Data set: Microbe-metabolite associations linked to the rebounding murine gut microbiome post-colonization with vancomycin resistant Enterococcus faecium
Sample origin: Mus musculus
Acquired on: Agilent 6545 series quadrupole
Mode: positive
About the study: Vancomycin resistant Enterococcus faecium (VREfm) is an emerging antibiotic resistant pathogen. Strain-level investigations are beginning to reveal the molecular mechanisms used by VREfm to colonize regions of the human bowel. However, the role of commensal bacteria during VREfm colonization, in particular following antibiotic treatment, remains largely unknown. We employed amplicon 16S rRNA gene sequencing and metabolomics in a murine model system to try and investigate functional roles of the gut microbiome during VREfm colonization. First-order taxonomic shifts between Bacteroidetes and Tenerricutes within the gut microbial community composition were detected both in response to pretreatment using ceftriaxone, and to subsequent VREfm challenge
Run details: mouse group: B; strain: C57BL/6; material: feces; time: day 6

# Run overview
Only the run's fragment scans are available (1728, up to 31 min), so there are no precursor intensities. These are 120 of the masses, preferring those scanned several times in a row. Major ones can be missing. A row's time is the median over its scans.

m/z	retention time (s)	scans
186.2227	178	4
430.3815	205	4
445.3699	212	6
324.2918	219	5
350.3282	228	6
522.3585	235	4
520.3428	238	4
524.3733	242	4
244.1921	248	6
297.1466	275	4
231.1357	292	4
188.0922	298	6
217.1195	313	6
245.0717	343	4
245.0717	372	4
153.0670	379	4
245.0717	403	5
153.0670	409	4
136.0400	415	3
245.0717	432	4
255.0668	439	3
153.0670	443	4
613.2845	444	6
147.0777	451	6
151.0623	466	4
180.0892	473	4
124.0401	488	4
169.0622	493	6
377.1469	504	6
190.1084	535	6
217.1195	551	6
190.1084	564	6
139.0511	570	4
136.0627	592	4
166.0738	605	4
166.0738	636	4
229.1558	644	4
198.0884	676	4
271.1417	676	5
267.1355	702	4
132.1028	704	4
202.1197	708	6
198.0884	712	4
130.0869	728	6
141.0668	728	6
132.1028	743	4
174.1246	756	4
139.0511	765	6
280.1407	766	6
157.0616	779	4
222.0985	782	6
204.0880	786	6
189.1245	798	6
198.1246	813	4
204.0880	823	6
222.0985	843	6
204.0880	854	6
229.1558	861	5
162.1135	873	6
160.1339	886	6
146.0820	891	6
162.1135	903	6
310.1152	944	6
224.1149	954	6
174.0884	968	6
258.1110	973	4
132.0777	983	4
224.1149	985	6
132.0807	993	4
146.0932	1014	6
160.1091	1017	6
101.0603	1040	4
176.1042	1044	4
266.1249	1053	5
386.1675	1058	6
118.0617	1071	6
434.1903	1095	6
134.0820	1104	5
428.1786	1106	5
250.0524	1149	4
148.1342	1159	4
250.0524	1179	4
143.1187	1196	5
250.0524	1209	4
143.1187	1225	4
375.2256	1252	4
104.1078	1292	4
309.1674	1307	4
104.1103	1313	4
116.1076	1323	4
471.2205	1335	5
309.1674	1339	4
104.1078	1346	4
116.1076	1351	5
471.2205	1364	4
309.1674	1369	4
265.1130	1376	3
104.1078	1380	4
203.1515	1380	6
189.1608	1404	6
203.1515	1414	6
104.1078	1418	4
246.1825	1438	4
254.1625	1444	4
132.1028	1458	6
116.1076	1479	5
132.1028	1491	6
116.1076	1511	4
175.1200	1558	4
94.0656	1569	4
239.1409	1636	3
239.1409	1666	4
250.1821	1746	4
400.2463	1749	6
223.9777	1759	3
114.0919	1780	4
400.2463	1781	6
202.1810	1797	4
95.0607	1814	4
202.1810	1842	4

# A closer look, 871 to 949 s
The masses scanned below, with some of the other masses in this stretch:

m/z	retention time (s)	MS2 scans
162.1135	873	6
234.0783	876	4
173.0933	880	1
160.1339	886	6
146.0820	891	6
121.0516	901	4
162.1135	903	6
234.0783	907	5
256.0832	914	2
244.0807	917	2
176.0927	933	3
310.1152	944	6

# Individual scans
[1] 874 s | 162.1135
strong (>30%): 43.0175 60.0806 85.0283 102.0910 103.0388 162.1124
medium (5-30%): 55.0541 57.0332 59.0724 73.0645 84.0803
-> Composition C7H16NO3+; not identified further.
Peak formulas, by exact mass:
43.0175 = C2H3O+
55.0541 = C4H7+
57.0332 = C3H5O+
60.0806 = C3H10N+
73.0645 = C4H9O+ (C3H7NO2 lost)
84.0803 = C5H10N+ (C2H6O3 lost)
85.0283 = C4H5O2+
102.0910 = C5H12NO+ (C2H4O2 lost)
103.0388 = C4H7O3+ (C3H9N lost)
162.1124 = C7H16NO3+ (precursor)

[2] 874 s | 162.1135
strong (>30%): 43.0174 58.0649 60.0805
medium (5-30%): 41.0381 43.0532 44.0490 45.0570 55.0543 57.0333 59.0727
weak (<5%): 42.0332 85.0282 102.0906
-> Composition C7H16NO3+; not identified further. A better scan would help confirm this.
Peak formulas, by exact mass:
41.0381 = C3H5+
42.0332 = C2H4N+
43.0174 = C2H3O+
43.0532 = C3H7+
44.0490 = C2H6N+
55.0543 = C4H7+
57.0333 = C3H5O+
58.0649 = C3H8N+
60.0805 = C3H10N+
85.0282 = C4H5O2+
102.0906 = C5H12NO+ (C2H4O2 lost)

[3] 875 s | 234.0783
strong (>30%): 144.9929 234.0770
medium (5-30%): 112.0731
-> Likely formula C7H17NO4S ([M+Na]+, ion C7H17NNaO4S+).
Structure candidates for C7H17NO4S [M+Na]+, most likely first:
C[N+](C)(CCO)CCCS(=O)(=O)[O-], p=54%
not listed, p=46%
Peak formulas, by exact mass:
112.0731 = C4H11NNaO+
144.9929 = C3H6NaO3S+ (C4H11NO lost)
234.0770 = C7H17NNaO4S+ (precursor)

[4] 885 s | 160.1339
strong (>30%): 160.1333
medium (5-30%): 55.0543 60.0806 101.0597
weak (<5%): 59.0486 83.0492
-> Composition C8H18NO2+; not identified further.
Peak formulas, by exact mass:
55.0543 = C4H7+
59.0486 = C3H7O+
60.0806 = C3H10N+
83.0492 = C5H7O+
101.0597 = C5H9O2+ (C3H9N lost)
160.1333 = C8H18NO2+ (precursor)

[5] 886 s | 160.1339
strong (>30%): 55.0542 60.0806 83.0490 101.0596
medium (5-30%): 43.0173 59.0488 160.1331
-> Composition C8H18NO2+; not identified further.
Peak formulas, by exact mass:
43.0173 = C2H3O+
55.0542 = C4H7+
59.0488 = C3H7O+
60.0806 = C3H10N+
83.0490 = C5H7O+
101.0596 = C5H9O2+ (C3H9N lost)
160.1331 = C8H18NO2+ (precursor)

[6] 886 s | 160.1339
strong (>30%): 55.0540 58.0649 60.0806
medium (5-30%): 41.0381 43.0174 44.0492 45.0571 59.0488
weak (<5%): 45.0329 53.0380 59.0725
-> Composition C8H18NO2+; not identified further.
Peak formulas, by exact mass:
41.0381 = C3H5+
43.0174 = C2H3O+
44.0492 = C2H6N+
45.0329 = C2H5O+
53.0380 = C4H5+
55.0540 = C4H7+
58.0649 = C3H8N+
59.0488 = C3H7O+
60.0806 = C3H10N+

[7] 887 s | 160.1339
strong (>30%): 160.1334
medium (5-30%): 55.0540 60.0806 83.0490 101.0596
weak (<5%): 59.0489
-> Composition C8H18NO2+; not identified further.
Peak formulas, by exact mass:
55.0540 = C4H7+
59.0489 = C3H7O+
60.0806 = C3H10N+
83.0490 = C5H7O+
101.0596 = C5H9O2+ (C3H9N lost)
160.1334 = C8H18NO2+ (precursor)

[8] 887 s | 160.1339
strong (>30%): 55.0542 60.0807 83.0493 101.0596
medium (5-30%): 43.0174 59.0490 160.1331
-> Composition C8H18NO2+; not identified further.
Peak formulas, by exact mass:
43.0174 = C2H3O+
55.0542 = C4H7+
59.0490 = C3H7O+
60.0807 = C3H10N+
83.0493 = C5H7O+
101.0596 = C5H9O2+ (C3H9N lost)
160.1331 = C8H18NO2+ (precursor)

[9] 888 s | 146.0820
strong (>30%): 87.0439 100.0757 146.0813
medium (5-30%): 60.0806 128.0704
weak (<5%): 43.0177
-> Likely formula C6H11NO3 ([M+H]+, ion C6H12NO3+).
Structure candidates for C6H11NO3 [M+H]+, most likely first:
CN1CC(O)CC1C(=O)O, p=11%
O=C(O)C1CCC(O)CN1, p=3%
not listed, p=86%
Peak formulas, by exact mass:
43.0177 = C2H3O+
60.0806 = C3H10N+ (C3H2O3 lost)
87.0439 = C4H7O2+ (C2H5NO lost)
100.0757 = C5H10NO+ (CH2O2 lost)
128.0704 = C6H10NO2+ (H2O lost)
146.0813 = C6H12NO3+ (precursor)

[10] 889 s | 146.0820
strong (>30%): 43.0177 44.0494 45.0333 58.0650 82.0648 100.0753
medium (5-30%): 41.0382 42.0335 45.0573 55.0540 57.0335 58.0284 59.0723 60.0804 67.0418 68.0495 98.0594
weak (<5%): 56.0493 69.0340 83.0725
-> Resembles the [M+H]+ spectrum of N,N-Bis(2-hydroxyethyl)formamide (O=CN(CCO)CCO, m/z 134.0812); the precursor differs by +C. Ion C6H12NO3+, neutral C6H11NO3. The scaffold is a hypothesis.
Peak formulas, by exact mass:
41.0382 = C3H5+
42.0335 = C2H4N+
43.0177 = C2H3O+
44.0494 = C2H6N+
45.0333 = C2H5O+
55.0540 = C4H7+ (C2H5NO3 lost)
56.0493 = C3H6N+ (C3H6O3 lost)
57.0335 = C3H5O+ (C3H7NO2 lost)
58.0650 = C3H8N+ (C3H4O3 lost)
68.0495 = C4H6N+ (C2H6O3 lost)
82.0648 = C5H8N+ (CH2O2 + H2O lost)

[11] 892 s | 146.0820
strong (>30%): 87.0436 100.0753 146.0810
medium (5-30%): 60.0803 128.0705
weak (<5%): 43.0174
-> Likely formula C6H11NO3 ([M+H]+, ion C6H12NO3+).
Structure candidates for C6H11NO3 [M+H]+, most likely first:
CN1CC(O)CC1C(=O)O, p=11%
O=C(O)C1CCC(O)CN1, p=3%
not listed, p=86%
Peak formulas, by exact mass:
43.0174 = C2H3O+
60.0803 = C3H10N+ (C3H2O3 lost)
87.0436 = C4H7O2+ (C2H5NO lost)
100.0753 = C5H10NO+ (CH2O2 lost)
128.0705 = C6H10NO2+ (H2O lost)
146.0810 = C6H12NO3+ (precursor)

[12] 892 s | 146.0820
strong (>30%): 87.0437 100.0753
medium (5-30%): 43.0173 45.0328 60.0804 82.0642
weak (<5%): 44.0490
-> Likely formula C6H11NO3 ([M+H]+, ion C6H12NO3+).
Structure candidates for C6H11NO3 [M+H]+, most likely first:
CN1CC(O)CC1C(=O)O, p=11%
O=C(O)C1CCC(O)CN1, p=3%
not listed, p=86%
Peak formulas, by exact mass:
43.0173 = C2H3O+
44.0490 = C2H6N+
45.0328 = C2H5O+
60.0804 = C3H10N+ (C3H2O3 lost)
82.0642 = C5H8N+ (CH2O2 + H2O lost)
87.0437 = C4H7O2+ (C2H5NO lost)
100.0753 = C5H10NO+ (CH2O2 lost)

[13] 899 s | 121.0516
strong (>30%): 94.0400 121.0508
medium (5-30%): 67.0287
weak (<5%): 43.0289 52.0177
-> Level 2: Purine | C5H4N4 | [M+H]+ | c1ncc2nc[nH]c2n1.
Peak formulas, by exact mass:
52.0177 = C3H2N+ (C2H3N3 lost)
67.0287 = C3H3N2+ (C2H2N2 lost)
94.0400 = C4H4N3+ (HCN lost)
121.0508 = C5H5N4+ (precursor)

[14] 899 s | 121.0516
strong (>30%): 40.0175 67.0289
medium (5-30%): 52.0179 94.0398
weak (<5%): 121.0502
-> Level 2: Purine | C5H4N4 | [M+H]+ | n1cnc2[nH]cnc2c1.
Peak formulas, by exact mass:
40.0175 = C2H2N+ (C3H3N3 lost)
52.0179 = C3H2N+ (C2H3N3 lost)
67.0289 = C3H3N2+ (C2H2N2 lost)
94.0398 = C4H4N3+ (HCN lost)
121.0502 = C5H5N4+ (precursor)

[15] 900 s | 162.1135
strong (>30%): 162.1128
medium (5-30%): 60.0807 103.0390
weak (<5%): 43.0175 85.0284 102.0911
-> Composition C7H16NO3+; not identified further.
Peak formulas, by exact mass:
43.0175 = C2H3O+
60.0807 = C3H10N+
85.0284 = C4H5O2+
102.0911 = C5H12NO+ (C2H4O2 lost)
103.0390 = C4H7O3+ (C3H9N lost)
162.1128 = C7H16NO3+ (precursor)

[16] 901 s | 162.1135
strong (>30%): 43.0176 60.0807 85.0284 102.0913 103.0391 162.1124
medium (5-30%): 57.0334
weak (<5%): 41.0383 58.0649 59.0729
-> Composition C7H16NO3+; not identified further.
Peak formulas, by exact mass:
41.0383 = C3H5+
43.0176 = C2H3O+
57.0334 = C3H5O+
58.0649 = C3H8N+
60.0807 = C3H10N+
85.0284 = C4H5O2+
102.0913 = C5H12NO+ (C2H4O2 lost)
103.0391 = C4H7O3+ (C3H9N lost)
162.1124 = C7H16NO3+ (precursor)

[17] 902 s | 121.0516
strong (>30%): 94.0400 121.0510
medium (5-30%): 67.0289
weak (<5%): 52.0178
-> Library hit: Purine; C5H4N4; [M+H]+; c1ncc2nc[nH]c2n1.
Peak formulas, by exact mass:
52.0178 = C3H2N+ (C2H3N3 lost)
67.0289 = C3H3N2+ (C2H2N2 lost)
94.0400 = C4H4N3+ (HCN lost)
121.0510 = C5H5N4+ (precursor)

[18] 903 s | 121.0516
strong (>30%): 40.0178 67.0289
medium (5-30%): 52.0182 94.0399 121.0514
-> Putatively Purine (C5H4N4, [M+H]+): c1ncc2nc[nH]c2n1.
Peak formulas, by exact mass:
40.0178 = C2H2N+ (C3H3N3 lost)
52.0182 = C3H2N+ (C2H3N3 lost)
67.0289 = C3H3N2+ (C2H2N2 lost)
94.0399 = C4H4N3+ (HCN lost)
121.0514 = C5H5N4+ (precursor)

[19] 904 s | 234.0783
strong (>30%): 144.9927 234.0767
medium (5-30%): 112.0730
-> Likely formula C7H17NO4S ([M+Na]+, ion C7H17NNaO4S+).
Structure candidates for C7H17NO4S [M+Na]+, most likely first:
C[N+](C)(CCO)CCCS(=O)(=O)[O-], p=54%
not listed, p=46%
Peak formulas, by exact mass:
112.0730 = C4H11NNaO+
144.9927 = C3H6NaO3S+ (C4H11NO lost)
234.0767 = C7H17NNaO4S+ (precursor)

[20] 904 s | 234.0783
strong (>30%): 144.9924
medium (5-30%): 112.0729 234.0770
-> Likely formula C7H17NO4S ([M+Na]+, ion C7H17NNaO4S+).
Structure candidates for C7H17NO4S [M+Na]+, most likely first:
C[N+](C)(CCO)CCCS(=O)(=O)[O-], p=37%
not listed, p=63%
Peak formulas, by exact mass:
112.0729 = C4H11NNaO+
144.9924 = C3H6NaO3S+ (C4H11NO lost)
234.0770 = C7H17NNaO4S+ (precursor)

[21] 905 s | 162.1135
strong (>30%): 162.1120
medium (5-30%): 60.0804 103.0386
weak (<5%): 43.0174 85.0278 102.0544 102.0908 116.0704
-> Composition C7H16NO3+; not identified further.
Peak formulas, by exact mass:
43.0174 = C2H3O+
60.0804 = C3H10N+
85.0278 = C4H5O2+
102.0544 = C4H8NO2+ (C3H8O lost)
102.0908 = C5H12NO+ (C2H4O2 lost)
103.0386 = C4H7O3+ (C3H9N lost)
116.0704 = C5H10NO2+ (C2H6O lost)
162.1120 = C7H16NO3+ (precursor)

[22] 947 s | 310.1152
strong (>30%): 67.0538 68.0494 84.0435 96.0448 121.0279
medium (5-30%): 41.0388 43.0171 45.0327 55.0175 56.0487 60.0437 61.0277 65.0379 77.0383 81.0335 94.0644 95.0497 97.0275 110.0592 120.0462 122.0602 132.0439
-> Likely N-acetylneuraminate, CC(=O)NC1C(O)CC(O)(C(=O)O)OC1C(O)C(O)CO or a close isomer (C11H19NO9, [M+H]+).
Structure candidates for C11H19NO9 [M+H]+, most likely first:
N-acetylneuraminate, CC(=O)NC1C(O)CC(O)(C(=O)O)OC1C(O)C(O)CO, p=19%
Aceneuramic acid, CC(=O)NC(C(O)CC(=O)C(=O)O)C(O)C(O)C(O)CO, p=14%
CC(=O)NC1C(O)CC2(OC1C(O)C(O)CO)OC2(O)O, p=11%
CC(=O)NC(C(O)C(O)CO)C1OC(O)(C(=O)O)CC1O, p=5%
CC(=O)NC1C(O)CC(O)(OC=O)OC1C(O)C(O)CO, p=5%
not listed, p=46%
Peak formulas, by exact mass:
41.0388 = C3H5+
43.0171 = C2H3O+
45.0327 = C2H5O+
55.0175 = C3H3O+
56.0487 = C3H6N+
60.0437 = C2H6NO+
61.0277 = C2H5O2+
65.0379 = C5H5+
67.0538 = C5H7+
68.0494 = C4H6N+
77.0383 = C6H5+
81.0335 = C5H5O+
84.0435 = C4H6NO+
94.0644 = C6H8N+
95.0497 = C6H7O+
96.0448 = C5H6NO+
97.0275 = C5H5O2+
110.0592 = C6H8NO+
121.0279 = C7H5O2+
122.0602 = C7H8NO+
132.0439 = C8H6NO+

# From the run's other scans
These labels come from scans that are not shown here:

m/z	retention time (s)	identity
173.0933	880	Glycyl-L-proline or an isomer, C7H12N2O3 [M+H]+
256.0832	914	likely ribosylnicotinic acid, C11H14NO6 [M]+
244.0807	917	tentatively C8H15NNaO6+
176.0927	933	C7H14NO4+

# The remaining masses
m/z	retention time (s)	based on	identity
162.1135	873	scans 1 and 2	C7H16NO3+
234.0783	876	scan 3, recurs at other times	probably C7H17NO4S [M+Na]+ (perhaps background, or a peak's tail)
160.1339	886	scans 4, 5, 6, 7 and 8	C8H18NO2+
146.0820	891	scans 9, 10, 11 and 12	probably C6H11NO3 [M+H]+
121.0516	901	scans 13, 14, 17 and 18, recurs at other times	putatively Purine, C5H4N4 [M+H]+ (perhaps background, or a peak's tail)
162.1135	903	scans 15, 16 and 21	C7H16NO3+
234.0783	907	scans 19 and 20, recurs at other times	probably C7H17NO4S [M+Na]+ (perhaps background, or a peak's tail)
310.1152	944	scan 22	likely N-acetylneuraminate or an isomer, C11H19NO9 [M+H]+